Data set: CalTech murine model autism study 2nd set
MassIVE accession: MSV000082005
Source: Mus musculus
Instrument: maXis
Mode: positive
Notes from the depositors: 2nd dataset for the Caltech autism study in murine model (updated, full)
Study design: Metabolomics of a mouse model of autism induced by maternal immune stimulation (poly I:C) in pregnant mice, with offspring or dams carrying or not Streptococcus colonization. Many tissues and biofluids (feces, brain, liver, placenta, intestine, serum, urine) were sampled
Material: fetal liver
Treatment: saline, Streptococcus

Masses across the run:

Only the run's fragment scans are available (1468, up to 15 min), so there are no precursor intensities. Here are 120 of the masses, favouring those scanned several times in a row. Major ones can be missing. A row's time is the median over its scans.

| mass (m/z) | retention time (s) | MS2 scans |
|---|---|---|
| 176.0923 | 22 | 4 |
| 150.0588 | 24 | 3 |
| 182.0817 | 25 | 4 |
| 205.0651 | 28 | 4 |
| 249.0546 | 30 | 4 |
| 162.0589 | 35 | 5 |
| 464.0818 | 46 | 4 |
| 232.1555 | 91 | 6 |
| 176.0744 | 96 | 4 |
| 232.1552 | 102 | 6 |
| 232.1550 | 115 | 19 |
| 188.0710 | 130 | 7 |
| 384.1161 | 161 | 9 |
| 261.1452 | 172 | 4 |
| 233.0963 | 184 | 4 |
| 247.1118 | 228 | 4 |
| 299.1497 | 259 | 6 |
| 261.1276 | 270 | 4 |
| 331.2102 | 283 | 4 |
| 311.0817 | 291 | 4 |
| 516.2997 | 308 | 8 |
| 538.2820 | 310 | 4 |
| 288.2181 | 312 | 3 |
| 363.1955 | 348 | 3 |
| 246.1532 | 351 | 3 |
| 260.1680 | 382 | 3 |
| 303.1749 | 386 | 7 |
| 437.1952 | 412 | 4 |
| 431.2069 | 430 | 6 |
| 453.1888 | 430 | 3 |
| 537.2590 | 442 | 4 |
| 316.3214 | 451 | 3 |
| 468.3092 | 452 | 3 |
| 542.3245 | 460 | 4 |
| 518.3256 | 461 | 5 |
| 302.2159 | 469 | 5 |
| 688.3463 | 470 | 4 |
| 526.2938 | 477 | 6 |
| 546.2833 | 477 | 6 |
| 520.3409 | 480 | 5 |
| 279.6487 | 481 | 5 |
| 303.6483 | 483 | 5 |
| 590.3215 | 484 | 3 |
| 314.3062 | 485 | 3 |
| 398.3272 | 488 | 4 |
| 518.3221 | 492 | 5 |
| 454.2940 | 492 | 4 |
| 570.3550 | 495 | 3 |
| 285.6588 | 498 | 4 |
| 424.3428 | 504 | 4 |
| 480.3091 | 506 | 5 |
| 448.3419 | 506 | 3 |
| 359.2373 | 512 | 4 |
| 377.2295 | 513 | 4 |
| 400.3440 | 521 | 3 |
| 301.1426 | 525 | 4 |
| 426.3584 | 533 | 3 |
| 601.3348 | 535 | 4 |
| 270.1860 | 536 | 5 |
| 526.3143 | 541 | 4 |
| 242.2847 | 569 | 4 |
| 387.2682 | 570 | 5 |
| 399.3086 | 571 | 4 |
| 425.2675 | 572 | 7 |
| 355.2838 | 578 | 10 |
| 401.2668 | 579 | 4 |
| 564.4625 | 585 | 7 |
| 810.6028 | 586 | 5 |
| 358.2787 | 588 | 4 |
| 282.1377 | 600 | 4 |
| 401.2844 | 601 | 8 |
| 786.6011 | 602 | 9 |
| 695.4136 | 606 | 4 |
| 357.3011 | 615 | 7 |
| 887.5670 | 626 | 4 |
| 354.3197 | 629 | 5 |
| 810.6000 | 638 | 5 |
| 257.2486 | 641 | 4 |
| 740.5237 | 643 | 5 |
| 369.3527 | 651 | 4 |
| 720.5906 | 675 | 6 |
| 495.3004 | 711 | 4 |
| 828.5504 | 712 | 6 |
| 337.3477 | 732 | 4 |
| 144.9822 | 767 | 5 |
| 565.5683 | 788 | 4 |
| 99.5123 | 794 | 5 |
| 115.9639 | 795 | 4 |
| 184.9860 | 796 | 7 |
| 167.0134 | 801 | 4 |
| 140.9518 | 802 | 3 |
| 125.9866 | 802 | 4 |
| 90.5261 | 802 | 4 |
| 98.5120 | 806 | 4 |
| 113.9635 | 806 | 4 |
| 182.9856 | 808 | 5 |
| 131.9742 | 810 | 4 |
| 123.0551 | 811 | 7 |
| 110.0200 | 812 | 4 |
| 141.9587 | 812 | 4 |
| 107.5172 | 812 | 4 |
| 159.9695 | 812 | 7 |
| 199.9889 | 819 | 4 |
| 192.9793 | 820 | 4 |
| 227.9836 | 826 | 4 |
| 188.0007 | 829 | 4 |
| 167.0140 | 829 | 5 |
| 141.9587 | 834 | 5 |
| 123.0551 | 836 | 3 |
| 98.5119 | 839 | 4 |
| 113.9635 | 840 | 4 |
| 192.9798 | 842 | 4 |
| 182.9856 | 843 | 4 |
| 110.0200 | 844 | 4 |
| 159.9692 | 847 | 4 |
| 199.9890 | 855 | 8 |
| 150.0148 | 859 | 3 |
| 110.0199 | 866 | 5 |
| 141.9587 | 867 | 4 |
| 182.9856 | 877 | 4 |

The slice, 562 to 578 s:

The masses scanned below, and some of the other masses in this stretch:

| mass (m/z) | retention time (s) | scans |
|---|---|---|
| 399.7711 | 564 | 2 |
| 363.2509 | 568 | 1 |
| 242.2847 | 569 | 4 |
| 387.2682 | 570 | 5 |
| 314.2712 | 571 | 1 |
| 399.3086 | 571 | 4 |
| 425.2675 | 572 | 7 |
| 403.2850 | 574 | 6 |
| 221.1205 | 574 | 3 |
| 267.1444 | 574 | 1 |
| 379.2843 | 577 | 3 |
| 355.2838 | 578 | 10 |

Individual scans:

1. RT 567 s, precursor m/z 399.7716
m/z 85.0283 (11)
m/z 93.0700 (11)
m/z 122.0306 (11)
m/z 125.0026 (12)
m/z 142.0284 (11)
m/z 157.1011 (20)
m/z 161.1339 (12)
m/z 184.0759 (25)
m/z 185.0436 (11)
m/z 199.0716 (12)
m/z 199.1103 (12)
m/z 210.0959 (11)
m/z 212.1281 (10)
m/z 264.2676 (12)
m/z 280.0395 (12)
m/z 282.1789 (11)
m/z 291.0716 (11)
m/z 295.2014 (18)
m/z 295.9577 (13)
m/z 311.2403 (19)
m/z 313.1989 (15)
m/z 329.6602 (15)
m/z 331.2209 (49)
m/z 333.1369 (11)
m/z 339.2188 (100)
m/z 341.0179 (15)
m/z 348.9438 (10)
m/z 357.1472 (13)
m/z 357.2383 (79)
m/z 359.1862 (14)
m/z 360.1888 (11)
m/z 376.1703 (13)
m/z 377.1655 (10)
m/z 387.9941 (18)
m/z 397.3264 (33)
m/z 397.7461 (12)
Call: Low-mass fragments fit 157.1011 C12H13+, 93.0700 C7H9+, 85.0283 C4H5O2+.

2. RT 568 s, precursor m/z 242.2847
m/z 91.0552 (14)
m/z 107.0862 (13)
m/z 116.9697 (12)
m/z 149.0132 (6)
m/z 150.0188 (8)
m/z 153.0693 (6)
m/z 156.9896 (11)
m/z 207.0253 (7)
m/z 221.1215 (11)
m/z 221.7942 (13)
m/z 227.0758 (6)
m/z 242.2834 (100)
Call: The ion is C16H36N+.

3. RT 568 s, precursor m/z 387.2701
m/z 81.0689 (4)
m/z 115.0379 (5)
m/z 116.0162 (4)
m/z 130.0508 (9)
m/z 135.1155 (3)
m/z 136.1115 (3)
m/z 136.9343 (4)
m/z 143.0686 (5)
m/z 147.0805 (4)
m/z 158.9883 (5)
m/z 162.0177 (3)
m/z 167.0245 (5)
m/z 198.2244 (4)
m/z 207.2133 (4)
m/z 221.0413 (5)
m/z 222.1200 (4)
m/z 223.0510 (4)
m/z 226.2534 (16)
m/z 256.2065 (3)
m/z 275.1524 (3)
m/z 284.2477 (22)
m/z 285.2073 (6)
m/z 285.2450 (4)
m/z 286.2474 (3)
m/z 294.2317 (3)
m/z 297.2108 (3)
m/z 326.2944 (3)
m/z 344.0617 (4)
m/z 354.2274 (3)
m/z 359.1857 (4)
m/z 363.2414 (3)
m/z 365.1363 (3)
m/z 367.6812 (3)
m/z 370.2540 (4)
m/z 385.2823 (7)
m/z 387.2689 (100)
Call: Low-mass fragments fit 136.1115 C9H14N+, 130.0508 C5H8NO3+.

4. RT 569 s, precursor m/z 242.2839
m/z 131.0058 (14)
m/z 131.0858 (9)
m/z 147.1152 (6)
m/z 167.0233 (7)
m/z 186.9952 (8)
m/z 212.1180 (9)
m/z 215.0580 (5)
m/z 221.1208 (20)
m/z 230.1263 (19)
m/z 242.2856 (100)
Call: Ion formula probably C16H36N+. This scan alone may not settle the call.

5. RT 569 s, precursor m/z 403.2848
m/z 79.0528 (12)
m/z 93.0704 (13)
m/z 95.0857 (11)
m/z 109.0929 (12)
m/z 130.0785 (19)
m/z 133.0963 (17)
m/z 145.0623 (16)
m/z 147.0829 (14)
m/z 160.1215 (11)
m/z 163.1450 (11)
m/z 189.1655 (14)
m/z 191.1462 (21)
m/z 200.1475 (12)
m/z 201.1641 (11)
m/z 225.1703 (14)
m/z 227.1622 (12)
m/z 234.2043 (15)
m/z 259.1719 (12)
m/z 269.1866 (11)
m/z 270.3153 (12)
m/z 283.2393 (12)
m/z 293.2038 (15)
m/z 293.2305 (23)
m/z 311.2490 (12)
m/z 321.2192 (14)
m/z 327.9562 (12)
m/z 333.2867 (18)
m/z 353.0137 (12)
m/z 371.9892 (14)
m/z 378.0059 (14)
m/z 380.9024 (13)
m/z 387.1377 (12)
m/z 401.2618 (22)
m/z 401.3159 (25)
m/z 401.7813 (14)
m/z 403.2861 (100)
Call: Ion formula probably C25H39O4+. Much of the strong signal is not assigned to this ion.

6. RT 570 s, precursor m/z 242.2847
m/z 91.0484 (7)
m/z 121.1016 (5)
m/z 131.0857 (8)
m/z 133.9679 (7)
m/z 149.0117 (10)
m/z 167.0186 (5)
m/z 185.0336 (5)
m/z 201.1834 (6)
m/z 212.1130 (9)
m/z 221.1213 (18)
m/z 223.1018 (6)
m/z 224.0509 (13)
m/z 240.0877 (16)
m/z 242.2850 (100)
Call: Ion formula probably C16H36N+.

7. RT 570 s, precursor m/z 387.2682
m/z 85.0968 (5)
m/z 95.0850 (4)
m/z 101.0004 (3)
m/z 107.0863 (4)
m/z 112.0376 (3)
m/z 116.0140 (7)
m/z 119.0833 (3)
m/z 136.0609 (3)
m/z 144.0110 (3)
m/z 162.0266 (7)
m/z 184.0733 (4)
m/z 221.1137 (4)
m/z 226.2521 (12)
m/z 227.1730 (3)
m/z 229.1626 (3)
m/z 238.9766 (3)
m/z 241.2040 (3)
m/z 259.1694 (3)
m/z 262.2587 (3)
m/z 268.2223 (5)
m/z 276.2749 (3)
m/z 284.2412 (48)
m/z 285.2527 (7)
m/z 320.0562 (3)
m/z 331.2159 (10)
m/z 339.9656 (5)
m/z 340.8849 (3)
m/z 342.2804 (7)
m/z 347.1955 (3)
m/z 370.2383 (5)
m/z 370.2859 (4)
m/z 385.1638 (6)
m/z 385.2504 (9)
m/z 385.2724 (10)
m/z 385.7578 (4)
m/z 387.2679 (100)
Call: Ranked ion formulas (unconfirmed): C20H39N2O3S+ 0.61. Top candidate: [M+H]+ of C20H38N2O3S. Assuming C20H39N2O3S+: fragments: 285.2527 C16H33N2O2+, 284.2412 C17H34NS+, 229.1626 C13H25OS+, 226.2521 C15H32N+, 144.0110 C5H6NO2S+, 107.0863 C8H11+, 95.0850 C7H11+.

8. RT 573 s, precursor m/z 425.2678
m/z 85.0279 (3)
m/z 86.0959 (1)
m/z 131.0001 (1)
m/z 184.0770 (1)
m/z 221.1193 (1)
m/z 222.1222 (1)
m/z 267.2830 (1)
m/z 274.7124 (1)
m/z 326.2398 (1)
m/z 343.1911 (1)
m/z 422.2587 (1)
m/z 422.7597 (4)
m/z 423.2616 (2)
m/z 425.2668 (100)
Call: Low-mass fragments fit 86.0959 C5H12N+, 85.0279 C4H5O2+.

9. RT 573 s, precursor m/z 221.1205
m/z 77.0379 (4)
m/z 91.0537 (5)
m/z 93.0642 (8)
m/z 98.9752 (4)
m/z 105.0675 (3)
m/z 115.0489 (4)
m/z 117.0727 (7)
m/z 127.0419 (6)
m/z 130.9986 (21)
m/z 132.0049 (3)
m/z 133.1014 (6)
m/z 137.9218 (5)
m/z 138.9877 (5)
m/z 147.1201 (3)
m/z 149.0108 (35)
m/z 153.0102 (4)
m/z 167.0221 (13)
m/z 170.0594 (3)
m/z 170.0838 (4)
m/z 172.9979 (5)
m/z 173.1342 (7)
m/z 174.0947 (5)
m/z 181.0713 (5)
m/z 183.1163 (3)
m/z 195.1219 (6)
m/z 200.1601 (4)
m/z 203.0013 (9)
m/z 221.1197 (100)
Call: No annotation.

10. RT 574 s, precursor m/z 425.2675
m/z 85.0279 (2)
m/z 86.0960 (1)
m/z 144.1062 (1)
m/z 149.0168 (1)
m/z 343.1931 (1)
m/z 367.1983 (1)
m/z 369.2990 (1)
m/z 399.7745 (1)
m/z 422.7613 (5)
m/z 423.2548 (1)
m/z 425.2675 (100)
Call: Low-mass fragments fit 86.0960 C5H12N+, 85.0279 C4H5O2+.

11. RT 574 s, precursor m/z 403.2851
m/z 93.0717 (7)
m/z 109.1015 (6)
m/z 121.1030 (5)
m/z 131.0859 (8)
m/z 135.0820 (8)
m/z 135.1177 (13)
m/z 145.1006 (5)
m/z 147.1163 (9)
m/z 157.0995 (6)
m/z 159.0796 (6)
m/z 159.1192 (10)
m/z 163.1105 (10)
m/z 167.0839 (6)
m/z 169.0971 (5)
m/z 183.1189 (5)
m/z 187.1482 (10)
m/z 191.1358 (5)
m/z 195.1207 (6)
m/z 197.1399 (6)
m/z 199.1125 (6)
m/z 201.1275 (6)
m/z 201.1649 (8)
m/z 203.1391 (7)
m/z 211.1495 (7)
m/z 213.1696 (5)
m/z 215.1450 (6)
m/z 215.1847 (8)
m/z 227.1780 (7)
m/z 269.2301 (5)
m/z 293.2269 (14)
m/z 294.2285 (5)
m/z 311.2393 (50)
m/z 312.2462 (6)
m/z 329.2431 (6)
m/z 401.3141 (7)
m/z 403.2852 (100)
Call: Ion formula probably C25H39O4+.

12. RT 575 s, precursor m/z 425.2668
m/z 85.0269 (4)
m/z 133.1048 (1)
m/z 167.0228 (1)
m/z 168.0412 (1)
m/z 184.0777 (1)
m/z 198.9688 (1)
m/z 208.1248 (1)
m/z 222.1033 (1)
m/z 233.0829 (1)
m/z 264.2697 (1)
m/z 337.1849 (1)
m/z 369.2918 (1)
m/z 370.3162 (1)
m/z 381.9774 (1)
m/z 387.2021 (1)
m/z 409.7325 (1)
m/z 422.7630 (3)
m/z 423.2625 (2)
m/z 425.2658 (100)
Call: Ion formula probably C20H42O7P+. This scan alone may not settle the call.

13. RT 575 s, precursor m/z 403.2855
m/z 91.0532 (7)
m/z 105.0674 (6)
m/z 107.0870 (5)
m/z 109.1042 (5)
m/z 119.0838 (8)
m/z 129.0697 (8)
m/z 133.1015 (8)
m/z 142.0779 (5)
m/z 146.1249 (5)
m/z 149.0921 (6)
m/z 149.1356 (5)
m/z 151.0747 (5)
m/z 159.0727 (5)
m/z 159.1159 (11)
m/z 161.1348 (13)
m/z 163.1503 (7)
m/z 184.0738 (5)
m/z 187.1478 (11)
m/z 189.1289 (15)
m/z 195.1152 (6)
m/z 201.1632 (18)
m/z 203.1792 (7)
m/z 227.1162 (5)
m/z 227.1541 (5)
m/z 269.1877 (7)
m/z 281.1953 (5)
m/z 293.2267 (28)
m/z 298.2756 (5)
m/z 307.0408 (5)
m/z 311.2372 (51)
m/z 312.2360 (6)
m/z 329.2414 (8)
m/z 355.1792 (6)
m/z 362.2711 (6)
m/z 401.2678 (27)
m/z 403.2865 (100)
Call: The ion is C25H39O4+.

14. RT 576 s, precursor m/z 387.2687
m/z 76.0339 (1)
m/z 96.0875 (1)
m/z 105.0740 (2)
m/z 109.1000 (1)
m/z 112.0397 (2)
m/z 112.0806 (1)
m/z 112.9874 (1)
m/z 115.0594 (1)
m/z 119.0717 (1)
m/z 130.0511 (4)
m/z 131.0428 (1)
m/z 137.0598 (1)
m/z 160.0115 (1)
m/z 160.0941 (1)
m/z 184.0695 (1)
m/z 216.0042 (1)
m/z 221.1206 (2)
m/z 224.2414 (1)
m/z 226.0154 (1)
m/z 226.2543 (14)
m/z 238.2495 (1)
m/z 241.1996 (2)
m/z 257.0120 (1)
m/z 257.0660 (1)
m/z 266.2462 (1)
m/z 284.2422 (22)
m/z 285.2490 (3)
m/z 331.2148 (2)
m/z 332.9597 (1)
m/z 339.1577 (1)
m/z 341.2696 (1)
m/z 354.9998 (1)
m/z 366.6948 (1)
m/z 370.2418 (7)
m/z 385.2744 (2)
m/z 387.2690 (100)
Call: Losses from the precursor: NH3 to 370.2418. Ranked ion formulas (unconfirmed): C20H39N2O3S+ 0.76. Top candidate: [M+H]+ of C20H38N2O3S. Assuming C20H39N2O3S+: fragments: 370.2418 C20H36NO3S+, 284.2422 C17H34NS+, 241.1996 C15H29S+, 226.2543 C15H32N+, 221.1206 C10H21O3S+, 137.0598 C8H9O2+, 112.0397 C5H6NO2+, 105.0740 C5H13S+.

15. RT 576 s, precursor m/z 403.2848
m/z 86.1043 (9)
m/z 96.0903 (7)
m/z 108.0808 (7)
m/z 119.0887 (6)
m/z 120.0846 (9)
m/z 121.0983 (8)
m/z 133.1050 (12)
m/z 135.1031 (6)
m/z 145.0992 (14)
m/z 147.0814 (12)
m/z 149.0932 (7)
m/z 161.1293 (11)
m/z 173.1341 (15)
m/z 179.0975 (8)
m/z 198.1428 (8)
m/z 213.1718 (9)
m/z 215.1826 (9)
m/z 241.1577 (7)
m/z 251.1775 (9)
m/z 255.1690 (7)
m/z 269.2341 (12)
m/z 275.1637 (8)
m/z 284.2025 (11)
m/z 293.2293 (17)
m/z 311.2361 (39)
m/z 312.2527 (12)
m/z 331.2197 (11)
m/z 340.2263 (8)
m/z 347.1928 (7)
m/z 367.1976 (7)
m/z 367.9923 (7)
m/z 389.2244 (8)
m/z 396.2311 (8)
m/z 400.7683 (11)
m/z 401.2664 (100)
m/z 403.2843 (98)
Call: Ion formula probably C25H39O4+.

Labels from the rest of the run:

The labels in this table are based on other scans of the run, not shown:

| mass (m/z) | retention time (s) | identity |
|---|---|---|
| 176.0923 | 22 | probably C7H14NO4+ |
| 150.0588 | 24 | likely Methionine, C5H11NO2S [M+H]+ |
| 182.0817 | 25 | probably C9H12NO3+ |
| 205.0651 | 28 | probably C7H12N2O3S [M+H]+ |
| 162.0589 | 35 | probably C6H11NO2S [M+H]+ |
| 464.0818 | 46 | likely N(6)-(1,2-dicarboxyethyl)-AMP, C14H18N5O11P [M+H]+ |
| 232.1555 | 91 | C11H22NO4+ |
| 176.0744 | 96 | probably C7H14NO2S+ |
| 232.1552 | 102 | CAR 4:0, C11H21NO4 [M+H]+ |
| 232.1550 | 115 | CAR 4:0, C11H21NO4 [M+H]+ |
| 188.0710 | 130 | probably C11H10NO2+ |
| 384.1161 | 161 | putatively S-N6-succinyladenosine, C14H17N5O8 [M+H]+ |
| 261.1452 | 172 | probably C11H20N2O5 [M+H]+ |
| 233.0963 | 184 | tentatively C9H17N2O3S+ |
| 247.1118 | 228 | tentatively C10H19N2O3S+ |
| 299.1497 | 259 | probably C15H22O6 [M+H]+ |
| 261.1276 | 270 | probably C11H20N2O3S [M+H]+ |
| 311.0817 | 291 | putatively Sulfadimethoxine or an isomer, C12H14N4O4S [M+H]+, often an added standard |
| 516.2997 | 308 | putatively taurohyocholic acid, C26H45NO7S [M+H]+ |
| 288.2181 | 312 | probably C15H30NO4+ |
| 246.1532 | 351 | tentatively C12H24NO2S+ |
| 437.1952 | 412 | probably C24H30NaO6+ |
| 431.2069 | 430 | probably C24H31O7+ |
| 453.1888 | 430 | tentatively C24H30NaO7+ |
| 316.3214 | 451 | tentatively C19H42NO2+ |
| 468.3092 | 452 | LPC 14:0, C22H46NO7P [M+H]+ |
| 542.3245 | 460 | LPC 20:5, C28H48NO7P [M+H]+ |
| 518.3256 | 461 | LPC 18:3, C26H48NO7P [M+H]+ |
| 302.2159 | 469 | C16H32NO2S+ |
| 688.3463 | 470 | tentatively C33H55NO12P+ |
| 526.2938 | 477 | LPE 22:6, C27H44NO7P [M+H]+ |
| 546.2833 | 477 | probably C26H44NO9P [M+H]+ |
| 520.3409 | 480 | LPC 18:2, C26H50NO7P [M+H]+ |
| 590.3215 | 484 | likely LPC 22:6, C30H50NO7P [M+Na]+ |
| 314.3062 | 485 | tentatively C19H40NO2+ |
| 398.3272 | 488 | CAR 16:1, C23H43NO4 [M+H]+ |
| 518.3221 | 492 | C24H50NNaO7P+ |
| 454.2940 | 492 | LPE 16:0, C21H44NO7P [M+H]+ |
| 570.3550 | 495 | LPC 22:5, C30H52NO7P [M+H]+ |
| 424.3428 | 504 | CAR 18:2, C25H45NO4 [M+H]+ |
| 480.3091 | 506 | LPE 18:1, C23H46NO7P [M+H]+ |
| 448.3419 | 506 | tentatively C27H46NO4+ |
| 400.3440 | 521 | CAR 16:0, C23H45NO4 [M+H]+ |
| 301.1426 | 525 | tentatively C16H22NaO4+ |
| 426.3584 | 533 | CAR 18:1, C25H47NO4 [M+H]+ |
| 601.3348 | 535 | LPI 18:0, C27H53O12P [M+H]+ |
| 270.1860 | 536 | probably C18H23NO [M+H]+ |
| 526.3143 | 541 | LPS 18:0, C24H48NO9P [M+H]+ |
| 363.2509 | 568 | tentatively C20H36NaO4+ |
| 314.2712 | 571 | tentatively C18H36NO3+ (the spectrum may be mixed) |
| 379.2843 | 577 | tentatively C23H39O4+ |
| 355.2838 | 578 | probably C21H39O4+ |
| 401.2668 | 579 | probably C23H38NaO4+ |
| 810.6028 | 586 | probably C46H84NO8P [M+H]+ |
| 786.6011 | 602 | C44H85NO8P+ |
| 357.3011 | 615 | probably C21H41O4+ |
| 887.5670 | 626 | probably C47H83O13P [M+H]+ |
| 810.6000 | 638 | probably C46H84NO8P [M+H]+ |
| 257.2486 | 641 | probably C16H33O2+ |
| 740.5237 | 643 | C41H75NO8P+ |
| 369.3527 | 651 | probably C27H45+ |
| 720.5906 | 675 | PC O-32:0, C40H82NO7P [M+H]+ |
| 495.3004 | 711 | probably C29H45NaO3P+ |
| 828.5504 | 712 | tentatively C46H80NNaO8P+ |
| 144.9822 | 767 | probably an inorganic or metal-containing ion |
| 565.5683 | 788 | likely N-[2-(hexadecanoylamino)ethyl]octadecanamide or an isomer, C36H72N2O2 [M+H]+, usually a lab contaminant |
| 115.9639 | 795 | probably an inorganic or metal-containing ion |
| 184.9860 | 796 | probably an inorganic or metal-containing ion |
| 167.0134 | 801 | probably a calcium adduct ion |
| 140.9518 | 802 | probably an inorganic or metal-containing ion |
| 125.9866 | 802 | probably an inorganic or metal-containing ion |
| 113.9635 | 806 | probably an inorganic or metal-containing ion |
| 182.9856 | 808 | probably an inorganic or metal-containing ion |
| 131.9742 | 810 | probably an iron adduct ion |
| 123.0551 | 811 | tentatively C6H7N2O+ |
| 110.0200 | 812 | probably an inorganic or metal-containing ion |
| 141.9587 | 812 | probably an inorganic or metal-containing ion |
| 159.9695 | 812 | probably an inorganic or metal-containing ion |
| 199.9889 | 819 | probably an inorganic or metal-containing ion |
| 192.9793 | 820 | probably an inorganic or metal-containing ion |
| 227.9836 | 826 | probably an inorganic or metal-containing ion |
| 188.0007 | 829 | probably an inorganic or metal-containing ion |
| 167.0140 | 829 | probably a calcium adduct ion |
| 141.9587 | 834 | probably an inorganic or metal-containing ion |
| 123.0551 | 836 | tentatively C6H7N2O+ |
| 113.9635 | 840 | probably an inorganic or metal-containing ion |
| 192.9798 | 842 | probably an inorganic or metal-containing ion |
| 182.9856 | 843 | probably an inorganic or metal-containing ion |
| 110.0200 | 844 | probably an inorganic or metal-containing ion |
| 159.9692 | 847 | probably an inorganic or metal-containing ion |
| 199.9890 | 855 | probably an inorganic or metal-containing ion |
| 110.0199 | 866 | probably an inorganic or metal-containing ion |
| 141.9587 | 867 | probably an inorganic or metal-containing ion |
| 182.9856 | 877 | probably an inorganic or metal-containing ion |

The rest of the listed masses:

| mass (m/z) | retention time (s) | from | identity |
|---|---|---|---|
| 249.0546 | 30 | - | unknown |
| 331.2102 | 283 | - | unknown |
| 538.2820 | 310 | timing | probably [M+Na]+ of the molecule that gives 516.2997 (putatively taurohyocholic acid) |
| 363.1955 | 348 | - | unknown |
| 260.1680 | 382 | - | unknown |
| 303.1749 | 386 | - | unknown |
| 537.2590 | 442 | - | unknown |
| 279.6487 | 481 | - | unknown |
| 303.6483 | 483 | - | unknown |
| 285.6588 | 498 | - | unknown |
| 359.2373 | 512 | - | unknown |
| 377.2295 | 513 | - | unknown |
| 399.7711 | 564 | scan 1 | unknown |
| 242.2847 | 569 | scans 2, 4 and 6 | probably C16H36N+ |
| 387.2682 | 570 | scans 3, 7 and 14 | unknown |
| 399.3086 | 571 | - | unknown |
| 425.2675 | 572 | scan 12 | tentatively C20H42O7P+ |
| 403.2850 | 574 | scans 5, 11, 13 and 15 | tentatively C25H39O4+ (the spectrum may be mixed) |
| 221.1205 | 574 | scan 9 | unknown |
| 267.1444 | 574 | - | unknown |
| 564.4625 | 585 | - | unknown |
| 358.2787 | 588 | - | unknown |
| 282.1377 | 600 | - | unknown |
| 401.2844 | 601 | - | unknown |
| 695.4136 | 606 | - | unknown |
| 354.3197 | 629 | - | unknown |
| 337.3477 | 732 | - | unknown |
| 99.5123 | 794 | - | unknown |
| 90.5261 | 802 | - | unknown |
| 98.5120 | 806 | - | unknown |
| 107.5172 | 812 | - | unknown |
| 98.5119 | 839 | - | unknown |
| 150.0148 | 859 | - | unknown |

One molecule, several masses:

- At 308 s, 2 masses probably come from one molecule, putatively taurohyocholic acid (C26H45NO7S): 516.2997 [M+H]+ and 538.2820 [M+Na]+.